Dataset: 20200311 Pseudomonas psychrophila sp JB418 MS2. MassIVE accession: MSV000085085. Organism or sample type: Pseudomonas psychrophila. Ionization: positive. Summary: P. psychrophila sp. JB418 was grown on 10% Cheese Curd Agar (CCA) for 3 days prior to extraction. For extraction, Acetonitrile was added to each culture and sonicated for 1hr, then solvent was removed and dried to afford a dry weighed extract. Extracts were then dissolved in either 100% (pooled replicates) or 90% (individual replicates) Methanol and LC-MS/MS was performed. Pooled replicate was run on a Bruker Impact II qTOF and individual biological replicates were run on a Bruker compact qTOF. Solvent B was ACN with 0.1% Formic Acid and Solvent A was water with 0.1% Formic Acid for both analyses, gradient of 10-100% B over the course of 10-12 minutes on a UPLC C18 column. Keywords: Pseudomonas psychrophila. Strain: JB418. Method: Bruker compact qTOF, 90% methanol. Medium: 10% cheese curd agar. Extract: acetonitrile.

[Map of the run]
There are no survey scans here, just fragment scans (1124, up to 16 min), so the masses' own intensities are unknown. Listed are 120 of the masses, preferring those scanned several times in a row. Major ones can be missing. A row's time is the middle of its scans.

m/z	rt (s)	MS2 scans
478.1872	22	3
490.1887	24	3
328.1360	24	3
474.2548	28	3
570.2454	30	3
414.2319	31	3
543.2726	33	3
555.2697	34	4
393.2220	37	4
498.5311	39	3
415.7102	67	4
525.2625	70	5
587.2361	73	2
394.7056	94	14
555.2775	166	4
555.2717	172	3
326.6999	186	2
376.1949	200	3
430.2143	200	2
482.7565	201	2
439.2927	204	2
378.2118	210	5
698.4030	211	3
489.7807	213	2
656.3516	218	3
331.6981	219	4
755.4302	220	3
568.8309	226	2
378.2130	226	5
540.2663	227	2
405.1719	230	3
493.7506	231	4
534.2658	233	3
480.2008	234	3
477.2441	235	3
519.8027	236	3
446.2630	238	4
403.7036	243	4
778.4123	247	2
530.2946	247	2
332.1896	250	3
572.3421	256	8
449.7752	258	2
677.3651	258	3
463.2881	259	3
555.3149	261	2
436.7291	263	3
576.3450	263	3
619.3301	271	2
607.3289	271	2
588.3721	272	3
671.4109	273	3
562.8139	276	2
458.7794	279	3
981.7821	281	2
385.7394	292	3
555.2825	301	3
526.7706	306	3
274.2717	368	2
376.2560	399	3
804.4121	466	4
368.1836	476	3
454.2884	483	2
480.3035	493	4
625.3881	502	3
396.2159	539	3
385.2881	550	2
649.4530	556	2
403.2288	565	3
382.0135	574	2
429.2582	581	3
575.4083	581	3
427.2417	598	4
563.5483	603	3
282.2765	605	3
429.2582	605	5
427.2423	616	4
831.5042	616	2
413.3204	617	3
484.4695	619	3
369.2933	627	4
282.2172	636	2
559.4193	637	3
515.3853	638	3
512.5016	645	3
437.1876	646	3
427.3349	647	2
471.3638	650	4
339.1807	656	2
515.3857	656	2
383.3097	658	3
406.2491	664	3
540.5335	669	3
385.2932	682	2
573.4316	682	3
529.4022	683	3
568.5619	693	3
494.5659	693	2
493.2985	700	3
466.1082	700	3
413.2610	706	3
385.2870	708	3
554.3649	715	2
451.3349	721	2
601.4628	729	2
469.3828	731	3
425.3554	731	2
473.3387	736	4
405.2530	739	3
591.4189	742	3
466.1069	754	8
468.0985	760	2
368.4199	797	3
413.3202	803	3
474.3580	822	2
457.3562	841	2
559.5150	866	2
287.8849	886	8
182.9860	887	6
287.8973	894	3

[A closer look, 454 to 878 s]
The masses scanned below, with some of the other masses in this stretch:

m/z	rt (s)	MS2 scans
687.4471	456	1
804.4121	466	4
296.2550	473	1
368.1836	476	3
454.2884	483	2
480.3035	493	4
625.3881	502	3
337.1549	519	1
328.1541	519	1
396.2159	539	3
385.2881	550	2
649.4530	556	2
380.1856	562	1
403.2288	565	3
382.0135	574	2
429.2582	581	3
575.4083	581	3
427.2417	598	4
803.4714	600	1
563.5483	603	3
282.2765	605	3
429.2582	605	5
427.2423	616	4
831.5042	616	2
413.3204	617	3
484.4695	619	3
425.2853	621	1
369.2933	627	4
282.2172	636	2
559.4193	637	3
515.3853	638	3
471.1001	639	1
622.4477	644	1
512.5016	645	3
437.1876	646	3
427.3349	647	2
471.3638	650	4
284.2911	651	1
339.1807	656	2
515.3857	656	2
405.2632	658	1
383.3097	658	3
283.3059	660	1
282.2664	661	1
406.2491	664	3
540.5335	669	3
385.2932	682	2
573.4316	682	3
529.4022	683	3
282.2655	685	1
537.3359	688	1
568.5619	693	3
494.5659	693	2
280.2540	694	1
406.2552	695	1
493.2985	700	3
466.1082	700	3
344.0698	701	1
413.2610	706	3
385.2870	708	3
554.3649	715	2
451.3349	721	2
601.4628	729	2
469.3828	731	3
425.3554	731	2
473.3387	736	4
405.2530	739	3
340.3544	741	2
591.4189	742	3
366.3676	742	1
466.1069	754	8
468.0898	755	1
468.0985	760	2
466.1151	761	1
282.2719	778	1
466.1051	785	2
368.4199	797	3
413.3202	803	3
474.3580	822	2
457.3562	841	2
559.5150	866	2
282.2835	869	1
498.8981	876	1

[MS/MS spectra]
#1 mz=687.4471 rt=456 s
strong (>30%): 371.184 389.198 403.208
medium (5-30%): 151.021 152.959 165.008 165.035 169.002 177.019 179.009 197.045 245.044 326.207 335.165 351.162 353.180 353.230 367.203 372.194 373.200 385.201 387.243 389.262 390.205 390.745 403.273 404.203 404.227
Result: Tentative composition C40H63O9+.
Structure candidates for C40H62O9 [M+H]+, most likely first: CCCCCCCCCCCC(=O)OC12CC(C)C34C=C(C)C(OC(=O)C(C)C(C)C)C3(O)C(O)C(COC(C)=O)=CC(C4=O)C1C2(C)C 0.29 | not listed 0.71
Peak formulas, by exact mass: 177.019 = C9H5O4+ | 197.045 = C9H9O5+ | 245.044 = C13H9O5+ | 326.207 = C18H30O5+• | 335.165 = C22H23O3+ | 351.162 = C15H27O9+ | 353.180 = C15H29O9+ | 353.230 = C20H33O5+ | 367.203 = C27H27O+ | 371.184 = C22H27O5+ | 372.194 = C22H28O5+• | 373.200 = C22H29O5+ | 385.201 = C23H29O5+ | 389.198 = C22H29O6+ | 390.205 = C22H30O6+• | 404.203 = C19H32O9+•

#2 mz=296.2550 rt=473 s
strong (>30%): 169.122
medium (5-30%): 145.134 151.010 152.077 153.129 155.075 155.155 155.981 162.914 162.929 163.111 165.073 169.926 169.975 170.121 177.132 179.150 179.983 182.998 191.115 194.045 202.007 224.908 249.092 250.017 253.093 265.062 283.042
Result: No confident match or formula.

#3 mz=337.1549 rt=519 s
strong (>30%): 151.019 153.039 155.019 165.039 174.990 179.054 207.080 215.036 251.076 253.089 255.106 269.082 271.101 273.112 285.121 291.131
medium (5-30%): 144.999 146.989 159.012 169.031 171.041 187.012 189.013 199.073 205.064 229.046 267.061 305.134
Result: Tentative composition C20H21N2O3+. Some main peaks are unassigned, so the spectrum may be mixed.

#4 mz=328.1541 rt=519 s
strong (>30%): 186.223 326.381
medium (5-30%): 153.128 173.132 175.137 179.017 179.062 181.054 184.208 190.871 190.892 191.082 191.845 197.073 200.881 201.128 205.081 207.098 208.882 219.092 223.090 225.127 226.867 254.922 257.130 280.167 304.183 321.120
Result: Tentative composition C19H22NO4+. Some main peaks are unassigned, so the spectrum may be mixed.

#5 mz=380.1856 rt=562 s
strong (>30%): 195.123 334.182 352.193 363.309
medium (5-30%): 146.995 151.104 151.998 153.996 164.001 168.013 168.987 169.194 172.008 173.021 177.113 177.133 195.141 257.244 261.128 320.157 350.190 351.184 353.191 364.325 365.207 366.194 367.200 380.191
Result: Tentative composition C23H26NO4+. Some main peaks are unassigned, so the spectrum may be mixed.

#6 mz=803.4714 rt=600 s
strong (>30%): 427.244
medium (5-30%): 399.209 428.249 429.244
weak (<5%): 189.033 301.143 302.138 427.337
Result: Tentative composition C46H68NaO10+.
Peak formulas, by exact mass: 301.143 = C18H21O4+

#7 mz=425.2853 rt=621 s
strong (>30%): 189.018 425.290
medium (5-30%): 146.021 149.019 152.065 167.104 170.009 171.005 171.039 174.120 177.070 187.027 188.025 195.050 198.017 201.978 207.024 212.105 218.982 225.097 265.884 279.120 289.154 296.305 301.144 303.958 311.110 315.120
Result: Low-mass fragments fit 171.039 C6H7N2O4+, 170.009 C6H4NO5+.

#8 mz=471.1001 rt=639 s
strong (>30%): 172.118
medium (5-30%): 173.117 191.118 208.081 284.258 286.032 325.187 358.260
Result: Tentative formulas, best first: C14H21N6NaO9P+, score 0.39. Low-mass fragments fit 172.118 C6H14N5O+.

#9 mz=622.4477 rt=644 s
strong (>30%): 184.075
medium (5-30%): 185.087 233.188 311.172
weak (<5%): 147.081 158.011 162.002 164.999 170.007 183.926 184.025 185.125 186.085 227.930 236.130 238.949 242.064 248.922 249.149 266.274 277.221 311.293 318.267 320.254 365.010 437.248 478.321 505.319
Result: A weak lead: PC 24:0, C32H65NO8P, [M]+.
Peak formulas, by exact mass: 184.075 = C12H10NO+ | 311.293 = C20H39O2+

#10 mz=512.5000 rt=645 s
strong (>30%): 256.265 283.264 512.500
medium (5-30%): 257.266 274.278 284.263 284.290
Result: Composition C32H66NO3+; not identified further. This scan alone may not settle the call.

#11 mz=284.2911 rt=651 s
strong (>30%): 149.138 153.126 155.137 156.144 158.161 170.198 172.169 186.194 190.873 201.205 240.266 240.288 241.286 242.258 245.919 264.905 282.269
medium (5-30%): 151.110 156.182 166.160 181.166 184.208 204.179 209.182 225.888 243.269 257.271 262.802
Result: Losses from the precursor: HNCO to 241.286.

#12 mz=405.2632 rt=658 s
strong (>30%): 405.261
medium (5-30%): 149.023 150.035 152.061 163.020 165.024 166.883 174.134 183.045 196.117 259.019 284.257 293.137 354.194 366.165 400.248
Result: Tentative composition C24H37O5+.

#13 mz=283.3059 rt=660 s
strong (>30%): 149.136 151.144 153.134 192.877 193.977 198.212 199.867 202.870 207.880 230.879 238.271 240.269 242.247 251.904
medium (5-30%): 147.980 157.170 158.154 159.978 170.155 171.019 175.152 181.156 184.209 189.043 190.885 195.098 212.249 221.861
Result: No confident match or formula.

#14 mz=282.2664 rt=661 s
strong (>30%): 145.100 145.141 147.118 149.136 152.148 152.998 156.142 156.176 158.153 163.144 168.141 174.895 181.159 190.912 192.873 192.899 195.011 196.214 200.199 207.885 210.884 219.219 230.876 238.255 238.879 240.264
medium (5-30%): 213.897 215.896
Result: Unassigned.

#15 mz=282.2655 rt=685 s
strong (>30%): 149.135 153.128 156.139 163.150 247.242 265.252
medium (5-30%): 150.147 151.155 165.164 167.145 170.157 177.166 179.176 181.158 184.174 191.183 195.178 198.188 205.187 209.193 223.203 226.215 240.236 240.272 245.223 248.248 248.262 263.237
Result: Unknown.

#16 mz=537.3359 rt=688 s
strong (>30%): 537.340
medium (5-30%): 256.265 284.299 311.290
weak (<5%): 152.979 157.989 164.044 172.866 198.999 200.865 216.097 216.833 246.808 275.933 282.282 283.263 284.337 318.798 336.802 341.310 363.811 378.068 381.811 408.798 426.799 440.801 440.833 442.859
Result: Tentative composition C28H50NaO8+. This spectrum alone may not be enough to confirm it.

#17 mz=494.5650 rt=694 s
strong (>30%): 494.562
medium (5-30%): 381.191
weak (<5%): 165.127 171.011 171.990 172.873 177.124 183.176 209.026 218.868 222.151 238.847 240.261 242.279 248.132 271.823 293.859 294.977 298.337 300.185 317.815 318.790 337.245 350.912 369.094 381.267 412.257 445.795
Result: Tentative composition C34H72N+.

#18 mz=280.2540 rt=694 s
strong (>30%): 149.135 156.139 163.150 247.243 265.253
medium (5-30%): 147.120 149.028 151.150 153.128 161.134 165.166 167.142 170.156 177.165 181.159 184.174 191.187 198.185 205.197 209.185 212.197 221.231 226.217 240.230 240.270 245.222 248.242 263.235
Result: Unassigned.

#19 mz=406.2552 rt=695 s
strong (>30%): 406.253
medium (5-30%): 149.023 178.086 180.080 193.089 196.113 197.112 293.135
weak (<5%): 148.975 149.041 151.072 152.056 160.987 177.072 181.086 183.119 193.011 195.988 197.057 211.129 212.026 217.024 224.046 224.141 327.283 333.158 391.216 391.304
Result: Tentative formulas, best first: C18H36N3O7+, score 0.13.

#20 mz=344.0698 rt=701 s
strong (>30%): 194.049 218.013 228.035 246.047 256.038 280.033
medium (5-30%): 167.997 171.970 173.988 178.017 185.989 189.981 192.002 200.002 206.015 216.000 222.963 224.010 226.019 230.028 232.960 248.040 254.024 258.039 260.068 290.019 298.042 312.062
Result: Tentative formulas, best first: C16H14N3O4S+, score 0.73. If right, neutral C16H13N3O4S, [M+H]+. Under C16H14N3O4S+: peaks explained: 260.068 C12H10N3O4+, 256.038 C9H10N3O4S+, 254.024 C9H8N3O4S+, 230.028 C12H8NO2S+, 200.002 C7H6NO4S+, 178.017 C5H8NO4S+.

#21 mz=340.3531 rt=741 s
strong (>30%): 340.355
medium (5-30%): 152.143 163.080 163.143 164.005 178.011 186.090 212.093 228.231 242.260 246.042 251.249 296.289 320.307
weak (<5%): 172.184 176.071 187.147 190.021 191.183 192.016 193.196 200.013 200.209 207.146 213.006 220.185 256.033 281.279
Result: Losses from the precursor: C3H9N to 281.279.

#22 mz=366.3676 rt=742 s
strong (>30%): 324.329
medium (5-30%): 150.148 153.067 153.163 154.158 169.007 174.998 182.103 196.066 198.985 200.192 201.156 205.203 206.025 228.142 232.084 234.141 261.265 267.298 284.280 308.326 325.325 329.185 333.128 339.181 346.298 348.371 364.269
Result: Low-mass fragments fit 154.158 C10H20N+, 153.163 C11H21+.

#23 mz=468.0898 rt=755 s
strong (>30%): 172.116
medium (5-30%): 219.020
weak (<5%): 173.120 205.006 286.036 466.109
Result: Tentatively Cc1ccc2[nH]c(C)c(CCNC(=O)c3cc(S(=O)(=O)N(C)C)c(Cl)cc3Cl)c2c1 or a related isomer (C21H23Cl2N3O3S, [M+H]+).
Structure candidates for C21H23Cl2N3O3S [M+H]+, most likely first: Cc1ccc2[nH]c(C)c(CCNC(=O)c3cc(S(=O)(=O)N(C)C)c(Cl)cc3Cl)c2c1 0.15 | not listed 0.85
Peak formulas, by exact mass: 172.116 = C9H18NS+

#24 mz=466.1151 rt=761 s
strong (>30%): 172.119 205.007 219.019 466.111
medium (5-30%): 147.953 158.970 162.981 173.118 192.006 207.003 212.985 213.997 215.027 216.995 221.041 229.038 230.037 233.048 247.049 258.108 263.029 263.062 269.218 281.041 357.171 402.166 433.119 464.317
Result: Low-mass fragments fit 173.118 C9H17O3+, 172.119 C6H14N5O+.

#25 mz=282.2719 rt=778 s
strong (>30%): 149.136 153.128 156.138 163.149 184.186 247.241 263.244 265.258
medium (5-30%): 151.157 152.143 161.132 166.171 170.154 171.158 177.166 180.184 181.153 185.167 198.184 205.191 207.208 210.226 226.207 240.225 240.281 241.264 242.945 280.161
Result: Losses from the precursor: C3H6 to 240.225.

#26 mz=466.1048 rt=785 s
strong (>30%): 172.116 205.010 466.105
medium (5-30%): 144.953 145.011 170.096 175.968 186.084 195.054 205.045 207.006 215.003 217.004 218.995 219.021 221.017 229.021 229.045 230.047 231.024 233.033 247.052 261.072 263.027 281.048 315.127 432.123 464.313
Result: Losses from the precursor: C8H13NO5 to 263.027. Low-mass fragments fit 170.096 C12H12N+.

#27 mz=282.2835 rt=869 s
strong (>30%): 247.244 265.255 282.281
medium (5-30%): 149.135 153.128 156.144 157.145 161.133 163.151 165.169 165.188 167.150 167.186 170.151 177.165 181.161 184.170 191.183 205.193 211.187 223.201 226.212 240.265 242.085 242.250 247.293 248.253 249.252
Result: Unassigned.

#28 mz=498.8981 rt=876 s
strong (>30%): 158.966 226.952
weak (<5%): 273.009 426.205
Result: Likely salt cluster ion.

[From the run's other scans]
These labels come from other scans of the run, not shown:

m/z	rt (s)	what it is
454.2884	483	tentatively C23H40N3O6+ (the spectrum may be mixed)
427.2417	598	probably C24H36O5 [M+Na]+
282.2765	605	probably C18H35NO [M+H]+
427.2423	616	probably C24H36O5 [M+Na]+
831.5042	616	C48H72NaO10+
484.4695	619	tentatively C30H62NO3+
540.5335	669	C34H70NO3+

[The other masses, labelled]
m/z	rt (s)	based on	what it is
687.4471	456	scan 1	tentatively C40H63O9+
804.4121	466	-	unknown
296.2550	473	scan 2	unknown
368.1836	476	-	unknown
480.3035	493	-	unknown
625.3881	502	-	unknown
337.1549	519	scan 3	tentatively C20H21N2O3+ (the spectrum may be mixed)
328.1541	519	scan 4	tentatively C19H22NO4+ (the spectrum may be mixed)
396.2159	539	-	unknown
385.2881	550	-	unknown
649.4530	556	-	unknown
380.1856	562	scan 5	tentatively C23H26NO4+ (the spectrum may be mixed)
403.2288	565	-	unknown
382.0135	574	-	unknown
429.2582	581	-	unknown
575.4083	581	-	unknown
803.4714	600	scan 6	tentatively C46H68NaO10+
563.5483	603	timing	probably [2M+H]+ of the molecule that gives 282.2765 (C18H35NO)
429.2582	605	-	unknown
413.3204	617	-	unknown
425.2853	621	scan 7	unknown
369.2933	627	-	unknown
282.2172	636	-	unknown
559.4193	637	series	probably an ethoxylated polymer, in a series with steps of C2H4O
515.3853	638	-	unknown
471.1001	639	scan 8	unknown
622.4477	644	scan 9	tentatively PC 24:0, C32H65NO8P [M]+
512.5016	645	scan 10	probably C32H66NO3+
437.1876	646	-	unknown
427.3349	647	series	probably an ethoxylated polymer, in a series with steps of C2H4O
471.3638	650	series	probably an ethoxylated polymer, in a series with steps of C2H4O
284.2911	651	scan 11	unknown
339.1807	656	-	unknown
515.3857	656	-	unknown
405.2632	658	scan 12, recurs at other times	tentatively C24H37O5+ (perhaps background, or a peak's tail)
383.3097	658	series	probably an ethoxylated polymer, in a series with steps of C2H4O
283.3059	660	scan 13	unknown
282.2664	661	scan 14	unknown
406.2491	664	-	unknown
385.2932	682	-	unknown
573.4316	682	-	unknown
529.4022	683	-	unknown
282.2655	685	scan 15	unknown
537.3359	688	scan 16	tentatively C28H50NaO8+
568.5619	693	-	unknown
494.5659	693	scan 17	tentatively C34H72N+
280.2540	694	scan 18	unknown
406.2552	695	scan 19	unknown
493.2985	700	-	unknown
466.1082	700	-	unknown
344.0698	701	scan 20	unknown
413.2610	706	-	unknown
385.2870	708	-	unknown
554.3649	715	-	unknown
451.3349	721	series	probably an ethoxylated polymer, in a series with steps of C2H4O
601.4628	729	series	probably an ethoxylated polymer, in a series with steps of C2H4O
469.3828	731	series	probably an ethoxylated polymer, in a series with steps of C2H4O
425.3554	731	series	probably an ethoxylated polymer, in a series with steps of C2H4O
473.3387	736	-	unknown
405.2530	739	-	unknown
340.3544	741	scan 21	unknown
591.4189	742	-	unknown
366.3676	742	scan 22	unknown
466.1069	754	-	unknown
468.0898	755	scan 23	tentatively Cc1ccc2[nH]c(C)c(CCNC(=O)c3cc(S(=O)(=O)N(C)C)c(Cl)cc3Cl)c2c1 or an isomer, C21H23Cl2N3O3S [M+H]+
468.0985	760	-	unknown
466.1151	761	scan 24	unknown
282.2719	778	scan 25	unknown
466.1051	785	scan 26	unknown
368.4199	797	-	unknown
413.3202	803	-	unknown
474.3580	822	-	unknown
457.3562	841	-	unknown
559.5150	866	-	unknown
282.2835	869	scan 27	unknown
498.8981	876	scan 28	probably a salt cluster ion

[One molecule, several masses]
- At 605 s, 2 masses probably come from one molecule, C18H35NO: 282.2765 [M+H]+ and 563.5483 [2M+H]+.